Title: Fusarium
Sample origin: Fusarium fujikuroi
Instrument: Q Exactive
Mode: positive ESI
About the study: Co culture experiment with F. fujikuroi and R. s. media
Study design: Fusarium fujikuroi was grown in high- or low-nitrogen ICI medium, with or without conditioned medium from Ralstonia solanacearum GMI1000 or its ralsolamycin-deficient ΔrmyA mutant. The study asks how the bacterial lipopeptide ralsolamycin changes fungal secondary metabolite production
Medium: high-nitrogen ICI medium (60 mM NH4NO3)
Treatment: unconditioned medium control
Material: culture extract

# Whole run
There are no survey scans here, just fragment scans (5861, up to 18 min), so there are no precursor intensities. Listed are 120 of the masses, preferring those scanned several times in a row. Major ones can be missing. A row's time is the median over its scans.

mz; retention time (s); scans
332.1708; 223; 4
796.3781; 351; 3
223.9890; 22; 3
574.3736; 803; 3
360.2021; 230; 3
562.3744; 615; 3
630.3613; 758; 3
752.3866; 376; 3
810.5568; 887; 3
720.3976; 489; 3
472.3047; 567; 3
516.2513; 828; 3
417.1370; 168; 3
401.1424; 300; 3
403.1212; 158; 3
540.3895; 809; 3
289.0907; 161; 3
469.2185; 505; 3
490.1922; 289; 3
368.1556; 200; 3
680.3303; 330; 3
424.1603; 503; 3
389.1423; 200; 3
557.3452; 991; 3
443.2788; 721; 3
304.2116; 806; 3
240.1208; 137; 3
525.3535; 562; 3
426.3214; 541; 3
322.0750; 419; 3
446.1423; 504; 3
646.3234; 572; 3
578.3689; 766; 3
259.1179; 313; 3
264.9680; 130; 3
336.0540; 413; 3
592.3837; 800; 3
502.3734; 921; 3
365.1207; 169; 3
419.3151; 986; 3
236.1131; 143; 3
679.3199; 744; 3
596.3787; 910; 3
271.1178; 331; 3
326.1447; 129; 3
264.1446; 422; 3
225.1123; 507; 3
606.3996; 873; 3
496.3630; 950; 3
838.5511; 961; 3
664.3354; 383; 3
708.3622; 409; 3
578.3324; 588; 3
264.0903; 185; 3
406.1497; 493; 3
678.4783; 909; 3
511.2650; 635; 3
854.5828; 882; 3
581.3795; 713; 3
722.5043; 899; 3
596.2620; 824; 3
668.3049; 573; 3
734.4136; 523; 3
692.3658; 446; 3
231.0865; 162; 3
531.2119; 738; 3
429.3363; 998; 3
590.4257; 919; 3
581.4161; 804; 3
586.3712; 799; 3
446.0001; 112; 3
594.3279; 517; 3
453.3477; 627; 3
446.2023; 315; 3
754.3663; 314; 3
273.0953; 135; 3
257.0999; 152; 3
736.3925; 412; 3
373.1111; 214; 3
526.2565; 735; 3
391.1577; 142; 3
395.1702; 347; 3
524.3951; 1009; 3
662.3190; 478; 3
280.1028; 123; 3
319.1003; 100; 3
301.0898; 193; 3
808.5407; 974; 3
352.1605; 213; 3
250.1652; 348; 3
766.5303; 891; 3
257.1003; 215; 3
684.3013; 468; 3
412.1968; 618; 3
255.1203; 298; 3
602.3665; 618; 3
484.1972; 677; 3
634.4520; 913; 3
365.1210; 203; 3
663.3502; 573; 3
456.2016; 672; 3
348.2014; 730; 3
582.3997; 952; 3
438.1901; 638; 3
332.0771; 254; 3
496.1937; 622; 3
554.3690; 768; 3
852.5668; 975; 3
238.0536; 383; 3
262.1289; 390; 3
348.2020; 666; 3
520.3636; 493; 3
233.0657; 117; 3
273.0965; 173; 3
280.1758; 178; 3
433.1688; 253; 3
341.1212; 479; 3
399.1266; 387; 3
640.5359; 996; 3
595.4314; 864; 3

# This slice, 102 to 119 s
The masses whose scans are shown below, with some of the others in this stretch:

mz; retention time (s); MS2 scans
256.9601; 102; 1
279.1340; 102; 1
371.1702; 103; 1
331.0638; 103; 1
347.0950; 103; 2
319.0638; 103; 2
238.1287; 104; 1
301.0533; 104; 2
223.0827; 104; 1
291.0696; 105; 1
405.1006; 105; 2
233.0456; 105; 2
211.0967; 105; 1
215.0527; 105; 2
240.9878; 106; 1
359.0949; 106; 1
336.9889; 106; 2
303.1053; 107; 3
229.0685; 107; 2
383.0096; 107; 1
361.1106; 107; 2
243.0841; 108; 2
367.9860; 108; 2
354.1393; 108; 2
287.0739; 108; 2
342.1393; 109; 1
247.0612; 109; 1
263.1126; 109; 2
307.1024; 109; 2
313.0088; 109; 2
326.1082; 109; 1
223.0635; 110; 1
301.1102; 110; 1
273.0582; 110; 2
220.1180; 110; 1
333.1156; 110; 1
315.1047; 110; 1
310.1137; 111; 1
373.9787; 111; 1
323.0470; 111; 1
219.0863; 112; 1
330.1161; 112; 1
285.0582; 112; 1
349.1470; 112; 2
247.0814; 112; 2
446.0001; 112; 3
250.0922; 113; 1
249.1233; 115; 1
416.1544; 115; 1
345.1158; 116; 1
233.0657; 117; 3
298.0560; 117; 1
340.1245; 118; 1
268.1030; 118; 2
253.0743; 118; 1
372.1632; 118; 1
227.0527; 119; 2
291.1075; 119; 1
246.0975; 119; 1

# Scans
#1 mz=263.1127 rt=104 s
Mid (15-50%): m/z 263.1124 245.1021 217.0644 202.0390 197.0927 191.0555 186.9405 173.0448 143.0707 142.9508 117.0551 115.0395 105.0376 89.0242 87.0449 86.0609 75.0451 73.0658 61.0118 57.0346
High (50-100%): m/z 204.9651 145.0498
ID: Mass differences fit H2O to 245.1021, C6H10O4 to 117.0551. Small ions: 117.0551 C5H9O3+, 115.0395 C5H7O3+, 89.0242 C3H5O3+, 87.0449 C4H7O2+, 86.0609 C4H8NO+.

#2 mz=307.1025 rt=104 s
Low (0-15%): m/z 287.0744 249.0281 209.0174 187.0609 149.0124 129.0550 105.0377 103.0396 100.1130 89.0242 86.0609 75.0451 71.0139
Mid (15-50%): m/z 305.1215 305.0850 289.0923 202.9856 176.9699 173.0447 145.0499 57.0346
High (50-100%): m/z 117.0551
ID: Best ion formula, uncertain: C12H19O9+. A better scan would help confirm this. Estimated probability 0.84.
Ranked candidates for C12H18O9 [M+H]+:
- 21% CC(O)C(=O)OC(C)C(=O)OC(C)C(=O)OC(C)C(=O)O
- 4% C=CC(CC(=O)O)C(=O)OC1OC(CO)C(O)C(O)C1O
- 4% CC1OC(CO)=C(OC2OC(CO)C(O)C(O)C2O)C1=O
- 71% none of these
Fragment ions:
- m/z 57.0346 C3H5O+
- m/z 71.0139 C3H3O2+
- m/z 75.0451 C3H7O2+
- m/z 89.0242 C3H5O3+
- m/z 103.0396 C4H7O3+
- m/z 117.0551 C5H9O3+
- m/z 129.0550 C6H9O3+
- m/z 145.0499 C6H9O4+
- m/z 173.0447 C7H9O5+
- m/z 187.0609 C8H11O5+
- m/z 289.0923 C12H17O8+ loss of H2O

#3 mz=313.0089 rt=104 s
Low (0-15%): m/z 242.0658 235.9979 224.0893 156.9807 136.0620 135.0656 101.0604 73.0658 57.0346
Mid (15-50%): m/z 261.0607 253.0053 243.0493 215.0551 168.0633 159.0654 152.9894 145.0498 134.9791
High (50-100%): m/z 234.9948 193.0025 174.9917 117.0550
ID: Small ions: 101.0604 C5H9O2+.

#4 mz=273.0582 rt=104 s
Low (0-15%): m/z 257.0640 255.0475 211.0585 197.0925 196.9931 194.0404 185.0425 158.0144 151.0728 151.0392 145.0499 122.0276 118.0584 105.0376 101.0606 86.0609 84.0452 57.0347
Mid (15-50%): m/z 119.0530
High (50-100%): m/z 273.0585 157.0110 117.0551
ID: Ion C9H14NaO8+, likely [M+Na]+ of C9H14O8; structure open. A better scan would help confirm this. Estimated probability 0.87.
Fragment ions:
- m/z 117.0551 C5H9O3+
- m/z 145.0499 C6H9O4+
- m/z 151.0392 C8H7O3+
- m/z 151.0728 C7H12NaO2+
- m/z 157.0110 C4H6NaO5+
- m/z 185.0425 C6H10NaO5+ loss of C3H4O3
- m/z 211.0585 C8H12NaO5+ loss of CH2O3
- m/z 255.0475 C9H12NaO7+ loss of H2O
- m/z 273.0585 C9H14NaO8+ precursor

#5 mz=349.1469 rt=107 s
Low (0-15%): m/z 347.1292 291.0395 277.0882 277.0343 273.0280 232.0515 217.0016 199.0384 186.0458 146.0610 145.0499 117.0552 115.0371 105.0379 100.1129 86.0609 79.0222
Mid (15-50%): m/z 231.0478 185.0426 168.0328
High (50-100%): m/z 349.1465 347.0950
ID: Small ions: 117.0552 C5H9O3+, 100.1129 C6H14N+, 86.0609 C4H8NO+.

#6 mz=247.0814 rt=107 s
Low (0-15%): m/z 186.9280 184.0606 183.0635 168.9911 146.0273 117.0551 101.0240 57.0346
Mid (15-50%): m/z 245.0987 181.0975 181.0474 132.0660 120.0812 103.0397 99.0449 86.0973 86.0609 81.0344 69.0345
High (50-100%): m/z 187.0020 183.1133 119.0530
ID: Mass differences fit C6H10O4 to 101.0240. Small ions: 120.0812 C8H10N+, 117.0551 C5H9O3+, 103.0397 C4H7O3+, 101.0240 C4H5O3+, 99.0449 C5H7O2+, 86.0609 C4H8NO+, 81.0344 C5H5O+.

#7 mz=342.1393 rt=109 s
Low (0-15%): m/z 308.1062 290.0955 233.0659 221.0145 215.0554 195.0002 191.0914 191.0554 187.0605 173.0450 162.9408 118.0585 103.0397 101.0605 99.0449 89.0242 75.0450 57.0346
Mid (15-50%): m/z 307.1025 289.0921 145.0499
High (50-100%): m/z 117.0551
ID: Ion C12H24NO10+, likely [M+NH4]+ of C12H20O10; structure open. Estimated probability 0.81.
Fragment ions:
- m/z 89.0242 C3H5O3+
- m/z 101.0605 C5H9O2+
- m/z 117.0551 C5H9O3+
- m/z 145.0499 C6H9O4+
- m/z 173.0450 C7H9O5+
- m/z 191.0554 C7H11O6+
- m/z 233.0659 C9H13O7+
- m/z 289.0921 C12H17O8+ loss of 2 H2O + NH3
- m/z 307.1025 C12H19O9+ loss of H2O + NH3

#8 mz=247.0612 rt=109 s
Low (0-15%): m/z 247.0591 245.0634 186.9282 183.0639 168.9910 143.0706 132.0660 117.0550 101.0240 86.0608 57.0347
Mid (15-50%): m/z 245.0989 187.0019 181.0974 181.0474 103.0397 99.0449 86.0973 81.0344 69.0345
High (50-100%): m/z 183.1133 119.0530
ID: Small ions: 132.0660 C5H10NO3+, 101.0240 C4H5O3+, 99.0449 C5H7O2+, 86.0973 C5H12N+, 86.0608 C4H8NO+, 81.0344 C5H5O+.

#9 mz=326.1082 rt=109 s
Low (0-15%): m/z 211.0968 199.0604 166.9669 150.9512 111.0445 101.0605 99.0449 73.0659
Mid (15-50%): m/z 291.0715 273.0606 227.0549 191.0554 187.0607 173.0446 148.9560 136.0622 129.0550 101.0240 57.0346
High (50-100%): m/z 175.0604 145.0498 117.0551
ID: Ion C11H20NO10+, likely [M+NH4]+ of C11H16O10; structure open. Estimated probability 0.80.
Fragment ions:
- m/z 57.0346 C3H5O+
- m/z 73.0659 C4H9O+
- m/z 99.0449 C5H7O2+
- m/z 101.0240 C4H5O3+
- m/z 101.0605 C5H9O2+
- m/z 111.0445 C6H7O2+
- m/z 117.0551 C5H9O3+
- m/z 129.0550 C6H9O3+
- m/z 145.0498 C6H9O4+
- m/z 173.0446 C7H9O5+
- m/z 175.0604 C7H11O5+
- m/z 187.0607 C8H11O5+
- m/z 191.0554 C7H11O6+
- m/z 199.0604 C9H11O5+
- m/z 227.0549 C10H11O6+
- m/z 273.0606 C11H13O8+ loss of 2 H2O + NH3
- m/z 291.0715 C11H15O9+ loss of H2O + NH3

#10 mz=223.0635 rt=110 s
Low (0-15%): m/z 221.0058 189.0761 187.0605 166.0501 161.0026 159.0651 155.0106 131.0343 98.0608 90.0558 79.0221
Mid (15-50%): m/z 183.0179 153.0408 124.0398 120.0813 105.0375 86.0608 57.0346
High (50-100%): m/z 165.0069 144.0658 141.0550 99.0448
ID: Small ions: 144.0658 C6H10NO3+, 120.0813 C8H10N+, 99.0448 C5H7O2+.

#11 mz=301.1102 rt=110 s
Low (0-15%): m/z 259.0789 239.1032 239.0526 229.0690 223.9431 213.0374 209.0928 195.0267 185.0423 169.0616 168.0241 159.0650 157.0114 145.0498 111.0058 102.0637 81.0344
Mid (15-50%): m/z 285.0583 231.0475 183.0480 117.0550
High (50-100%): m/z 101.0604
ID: Small ions: 117.0550 C5H9O3+, 101.0604 C5H9O2+, 81.0344 C5H5O+. Tentative formulas, best first: C14H21O5S+, score 0.11.

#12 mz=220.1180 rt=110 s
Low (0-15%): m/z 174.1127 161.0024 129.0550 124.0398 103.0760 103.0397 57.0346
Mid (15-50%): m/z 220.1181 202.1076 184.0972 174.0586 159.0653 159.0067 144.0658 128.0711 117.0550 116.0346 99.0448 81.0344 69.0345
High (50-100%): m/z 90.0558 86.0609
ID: pantothenic acid, CC(C)(CO)C(O)C(=O)NCCC(=O)O or a close isomer (C9H17NO5, [M+H]+). Estimated probability 0.93.
Ranked candidates for C9H17NO5 [M+H]+:
- 22% pantothenic acid, CC(C)(CO)C(O)C(=O)NCCC(=O)O
- 3% CC(C)(CO)C(O)C(=O)OCCC(N)=O
- 75% none of these
Fragment ions:
- m/z 57.0346 C3H5O+
- m/z 69.0345 C4H5O+
- m/z 81.0344 C5H5O+
- m/z 86.0609 C4H8NO+
- m/z 90.0558 C3H8NO2+
- m/z 99.0448 C5H7O2+
- m/z 103.0397 C4H7O3+
- m/z 103.0760 C5H11O2+
- m/z 116.0346 C4H6NO3+
- m/z 117.0550 C5H9O3+
- m/z 124.0398 C6H6NO2+
- m/z 128.0711 C6H10NO2+ loss of C3H8O3
- m/z 129.0550 C6H9O3+ loss of C3H9NO2
- m/z 144.0658 C6H10NO3+ loss of C3H8O2
- m/z 159.0653 C7H11O4+ loss of C2H7NO
- m/z 174.1127 C8H16NO3+ loss of CH2O2
- m/z 184.0972 C9H14NO3+ loss of 2 H2O
- m/z 202.1076 C9H16NO4+ loss of H2O
- m/z 220.1181 C9H18NO5+ precursor

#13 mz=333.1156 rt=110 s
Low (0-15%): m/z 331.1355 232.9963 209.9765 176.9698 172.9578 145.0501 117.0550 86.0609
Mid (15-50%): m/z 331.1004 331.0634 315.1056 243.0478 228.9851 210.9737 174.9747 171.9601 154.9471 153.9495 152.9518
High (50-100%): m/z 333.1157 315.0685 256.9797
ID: Best ion formula, uncertain: C12H22NaO9+. Some main peaks are unassigned, so the spectrum may be mixed.

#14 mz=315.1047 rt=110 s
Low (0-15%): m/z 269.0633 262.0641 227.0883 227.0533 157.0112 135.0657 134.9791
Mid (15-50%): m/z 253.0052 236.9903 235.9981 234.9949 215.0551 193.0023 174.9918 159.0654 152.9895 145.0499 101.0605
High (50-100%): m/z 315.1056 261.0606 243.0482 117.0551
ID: Best ion formula, uncertain: C12H20NaO8+. Another ion of the same compound would help confirm this. Estimated probability 0.71.
Fragment ions:
- m/z 101.0605 C5H9O2+
- m/z 117.0551 C5H9O3+
- m/z 135.0657 C5H11O4+
- m/z 145.0499 C6H9O4+
- m/z 157.0112 C4H6NaO5+
- m/z 159.0654 C7H11O4+
- m/z 215.0551 C9H11O6+
- m/z 227.0533 C8H12NaO6+ loss of C4H8O2
- m/z 243.0482 C8H12NaO7+ loss of C4H8O
- m/z 269.0633 C10H14NaO7+ loss of C2H6O
- m/z 315.1056 C12H20NaO8+ precursor

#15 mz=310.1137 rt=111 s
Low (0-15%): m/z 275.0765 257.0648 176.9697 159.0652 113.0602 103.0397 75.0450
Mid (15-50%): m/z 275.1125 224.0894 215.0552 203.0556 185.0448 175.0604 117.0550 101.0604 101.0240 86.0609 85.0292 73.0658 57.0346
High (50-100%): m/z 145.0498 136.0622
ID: Best ion formula, uncertain: C11H20NO9+. Another ion of the same compound would help confirm this. Estimated probability 0.74.
Fragment ions:
- m/z 57.0346 C3H5O+
- m/z 73.0658 C4H9O+
- m/z 75.0450 C3H7O2+
- m/z 85.0292 C4H5O2+
- m/z 101.0240 C4H5O3+
- m/z 101.0604 C5H9O2+
- m/z 103.0397 C4H7O3+
- m/z 113.0602 C6H9O2+
- m/z 117.0550 C5H9O3+
- m/z 145.0498 C6H9O4+
- m/z 159.0652 C7H11O4+
- m/z 175.0604 C7H11O5+
- m/z 185.0448 C8H9O5+
- m/z 203.0556 C8H11O6+
- m/z 215.0552 C9H11O6+
- m/z 275.0765 C11H15O8+ loss of H2O + NH3

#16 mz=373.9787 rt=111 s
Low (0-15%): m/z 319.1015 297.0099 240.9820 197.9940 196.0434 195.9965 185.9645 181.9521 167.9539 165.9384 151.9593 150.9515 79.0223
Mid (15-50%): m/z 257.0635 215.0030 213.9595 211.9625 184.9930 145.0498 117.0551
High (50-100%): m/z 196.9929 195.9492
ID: Likely inorganic or metal-containing ion. Estimated probability 0.80.

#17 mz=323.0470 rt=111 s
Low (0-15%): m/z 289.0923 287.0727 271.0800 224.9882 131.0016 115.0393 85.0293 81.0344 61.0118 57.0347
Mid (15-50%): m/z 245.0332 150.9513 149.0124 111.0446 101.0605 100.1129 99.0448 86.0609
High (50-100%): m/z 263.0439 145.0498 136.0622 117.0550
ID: Small ions: 117.0550 C5H9O3+, 115.0393 C5H7O3+, 111.0446 C6H7O2+, 101.0605 C5H9O2+, 100.1129 C6H14N+, 99.0448 C5H7O2+, 86.0609 C4H8NO+, 85.0293 C4H5O2+, 81.0344 C5H5O+.

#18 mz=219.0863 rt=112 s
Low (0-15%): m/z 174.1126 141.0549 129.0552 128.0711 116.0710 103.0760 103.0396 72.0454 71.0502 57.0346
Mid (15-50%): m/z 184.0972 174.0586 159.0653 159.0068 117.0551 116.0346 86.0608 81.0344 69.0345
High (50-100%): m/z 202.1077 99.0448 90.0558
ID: Best ion formula, uncertain: C9H15O6+. Some main peaks are unassigned, so the spectrum may be mixed.

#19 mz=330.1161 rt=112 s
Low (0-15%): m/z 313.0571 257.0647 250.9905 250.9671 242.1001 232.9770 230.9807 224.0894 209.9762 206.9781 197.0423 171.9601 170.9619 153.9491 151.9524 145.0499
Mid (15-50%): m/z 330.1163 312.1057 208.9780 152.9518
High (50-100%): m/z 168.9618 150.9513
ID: Best ion formula, uncertain: C12H21NNaO8+. Another ion of the same compound would help confirm this. Some main peaks are unassigned, so the spectrum may be mixed.

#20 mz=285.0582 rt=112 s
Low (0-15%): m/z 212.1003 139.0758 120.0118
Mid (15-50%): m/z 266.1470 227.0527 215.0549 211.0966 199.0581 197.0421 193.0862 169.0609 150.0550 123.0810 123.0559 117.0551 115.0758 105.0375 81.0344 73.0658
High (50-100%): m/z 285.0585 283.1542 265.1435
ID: Best ion formula, uncertain: C10H14NaO8+. Another ion of the same compound would help confirm this.

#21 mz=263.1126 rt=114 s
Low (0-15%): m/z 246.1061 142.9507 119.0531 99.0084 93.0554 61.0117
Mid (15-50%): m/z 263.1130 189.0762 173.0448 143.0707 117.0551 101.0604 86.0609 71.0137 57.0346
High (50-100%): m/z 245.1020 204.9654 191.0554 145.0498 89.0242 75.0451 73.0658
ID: Mass differences fit H2O to 245.1020, C6H10O4 to 117.0551, C6H10O5 to 101.0604. Small ions: 117.0551 C5H9O3+, 101.0604 C5H9O2+, 99.0084 C4H3O3+, 93.0554 C3H9O3+, 89.0242 C3H5O3+, 86.0609 C4H8NO+, 75.0451 C3H7O2+, 73.0658 C4H9O+, 71.0137 C3H3O2+.

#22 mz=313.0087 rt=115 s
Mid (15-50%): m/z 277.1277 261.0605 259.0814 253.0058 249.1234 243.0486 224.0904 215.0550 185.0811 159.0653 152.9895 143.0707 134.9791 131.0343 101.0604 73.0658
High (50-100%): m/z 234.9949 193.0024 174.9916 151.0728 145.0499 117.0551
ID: Small ions: 101.0604 C5H9O2+.

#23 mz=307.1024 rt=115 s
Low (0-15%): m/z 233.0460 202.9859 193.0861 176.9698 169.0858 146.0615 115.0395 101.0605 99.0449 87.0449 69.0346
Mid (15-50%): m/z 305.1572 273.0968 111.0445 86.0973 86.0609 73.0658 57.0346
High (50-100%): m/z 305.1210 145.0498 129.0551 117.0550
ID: Elutes with scan 7, and the two masses fit one molecule, C12H20O10, as [M+NH4]+ there and [M+H-H2O]+ here. Going by this scan only: Mass differences fit C6H10O5 to 145.0498. Small ions: 129.0551 C6H9O3+, 117.0550 C5H9O3+, 115.0395 C5H7O3+, 111.0445 C6H7O2+, 101.0605 C5H9O2+, 99.0449 C5H7O2+, 87.0449 C4H7O2+, 86.0973 C5H12N+, 86.0609 C4H8NO+.

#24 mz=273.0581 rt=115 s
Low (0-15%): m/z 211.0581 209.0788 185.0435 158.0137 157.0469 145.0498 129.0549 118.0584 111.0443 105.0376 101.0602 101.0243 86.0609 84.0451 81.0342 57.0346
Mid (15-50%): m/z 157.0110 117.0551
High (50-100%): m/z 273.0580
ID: Small ions: 117.0551 C5H9O3+.

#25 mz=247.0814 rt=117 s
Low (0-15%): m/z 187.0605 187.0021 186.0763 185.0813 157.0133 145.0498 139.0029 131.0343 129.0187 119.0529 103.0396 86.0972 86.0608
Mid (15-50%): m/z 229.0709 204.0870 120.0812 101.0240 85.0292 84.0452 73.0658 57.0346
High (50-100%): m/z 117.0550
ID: Mass differences fit H2O to 229.0709, C6H10O4 to 101.0240, C6H10O5 to 85.0292. Small ions: 129.0187 C5H5O4+, 120.0812 C8H10N+, 117.0550 C5H9O3+, 103.0396 C4H7O3+, 101.0240 C4H5O3+, 86.0608 C4H8NO+, 85.0292 C4H5O2+, 84.0452 C4H6NO+.

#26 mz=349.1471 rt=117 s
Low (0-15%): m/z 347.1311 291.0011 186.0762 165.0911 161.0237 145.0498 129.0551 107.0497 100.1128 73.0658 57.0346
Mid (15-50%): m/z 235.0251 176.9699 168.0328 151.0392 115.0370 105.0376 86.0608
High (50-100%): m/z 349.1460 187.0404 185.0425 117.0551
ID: Small ions: 129.0551 C6H9O3+, 117.0551 C5H9O3+, 107.0497 C7H7O+, 100.1128 C6H14N+, 86.0608 C4H8NO+.

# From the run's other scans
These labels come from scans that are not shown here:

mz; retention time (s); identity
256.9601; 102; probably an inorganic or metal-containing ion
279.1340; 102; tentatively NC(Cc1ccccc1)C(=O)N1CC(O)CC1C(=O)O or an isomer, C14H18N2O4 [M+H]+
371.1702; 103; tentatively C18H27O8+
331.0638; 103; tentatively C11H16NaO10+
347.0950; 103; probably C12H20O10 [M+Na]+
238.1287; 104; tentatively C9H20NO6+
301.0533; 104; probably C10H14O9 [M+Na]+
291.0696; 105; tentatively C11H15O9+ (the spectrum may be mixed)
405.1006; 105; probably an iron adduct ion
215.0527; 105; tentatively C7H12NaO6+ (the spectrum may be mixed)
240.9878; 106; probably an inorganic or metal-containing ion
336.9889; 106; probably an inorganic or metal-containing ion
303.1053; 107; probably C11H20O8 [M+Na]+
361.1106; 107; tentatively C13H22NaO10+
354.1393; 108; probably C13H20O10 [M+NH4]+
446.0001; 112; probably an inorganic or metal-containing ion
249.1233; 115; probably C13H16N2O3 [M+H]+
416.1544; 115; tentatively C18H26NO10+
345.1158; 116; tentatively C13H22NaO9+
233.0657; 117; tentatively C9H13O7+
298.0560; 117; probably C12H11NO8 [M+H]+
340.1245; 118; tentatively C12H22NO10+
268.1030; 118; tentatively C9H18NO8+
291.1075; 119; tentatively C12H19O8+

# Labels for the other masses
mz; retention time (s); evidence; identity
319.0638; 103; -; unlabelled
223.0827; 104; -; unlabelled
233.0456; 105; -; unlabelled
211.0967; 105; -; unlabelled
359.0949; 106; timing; probably [M+Na]+ of the molecule that gives 354.1393 (C13H20O10)
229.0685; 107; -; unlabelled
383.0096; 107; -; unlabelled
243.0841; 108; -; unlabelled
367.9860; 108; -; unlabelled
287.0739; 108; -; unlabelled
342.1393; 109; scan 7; probably C12H20O10 [M+NH4]+
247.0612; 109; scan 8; unlabelled
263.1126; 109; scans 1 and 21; unlabelled
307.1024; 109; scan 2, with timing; probably [M+H-H2O]+ of the molecule that gives 342.1393 (C12H20O10)
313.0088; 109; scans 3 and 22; unlabelled
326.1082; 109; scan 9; probably C11H16O10 [M+NH4]+
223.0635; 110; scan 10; unlabelled
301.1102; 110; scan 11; unlabelled
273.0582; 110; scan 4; probably C9H14O8 [M+Na]+
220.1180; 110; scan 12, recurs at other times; pantothenic acid or an isomer, C9H17NO5 [M+H]+ (perhaps background, or a peak's tail)
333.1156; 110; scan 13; tentatively C12H22NaO9+ (the spectrum may be mixed)
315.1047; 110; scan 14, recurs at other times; tentatively C12H20NaO8+ (perhaps background, or a peak's tail)
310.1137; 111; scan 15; tentatively C11H20NO9+
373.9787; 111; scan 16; probably an inorganic or metal-containing ion
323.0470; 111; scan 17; unlabelled
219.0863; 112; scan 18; tentatively C9H15O6+ (the spectrum may be mixed)
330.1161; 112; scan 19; tentatively C12H21NNaO8+ (the spectrum may be mixed)
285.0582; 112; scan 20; tentatively C10H14NaO8+
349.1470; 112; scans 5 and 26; unlabelled
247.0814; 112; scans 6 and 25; unlabelled
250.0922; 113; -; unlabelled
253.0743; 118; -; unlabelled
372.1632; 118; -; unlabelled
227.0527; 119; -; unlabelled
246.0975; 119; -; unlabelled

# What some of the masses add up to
- At 108 s, 2 masses probably come from one molecule, C13H20O10: 354.1393 [M+NH4]+ and 359.0949 [M+Na]+.
- At 109 s, 2 masses probably come from one molecule, C12H20O10: 342.1393 [M+NH4]+ and 307.1024 [M+H-H2O]+.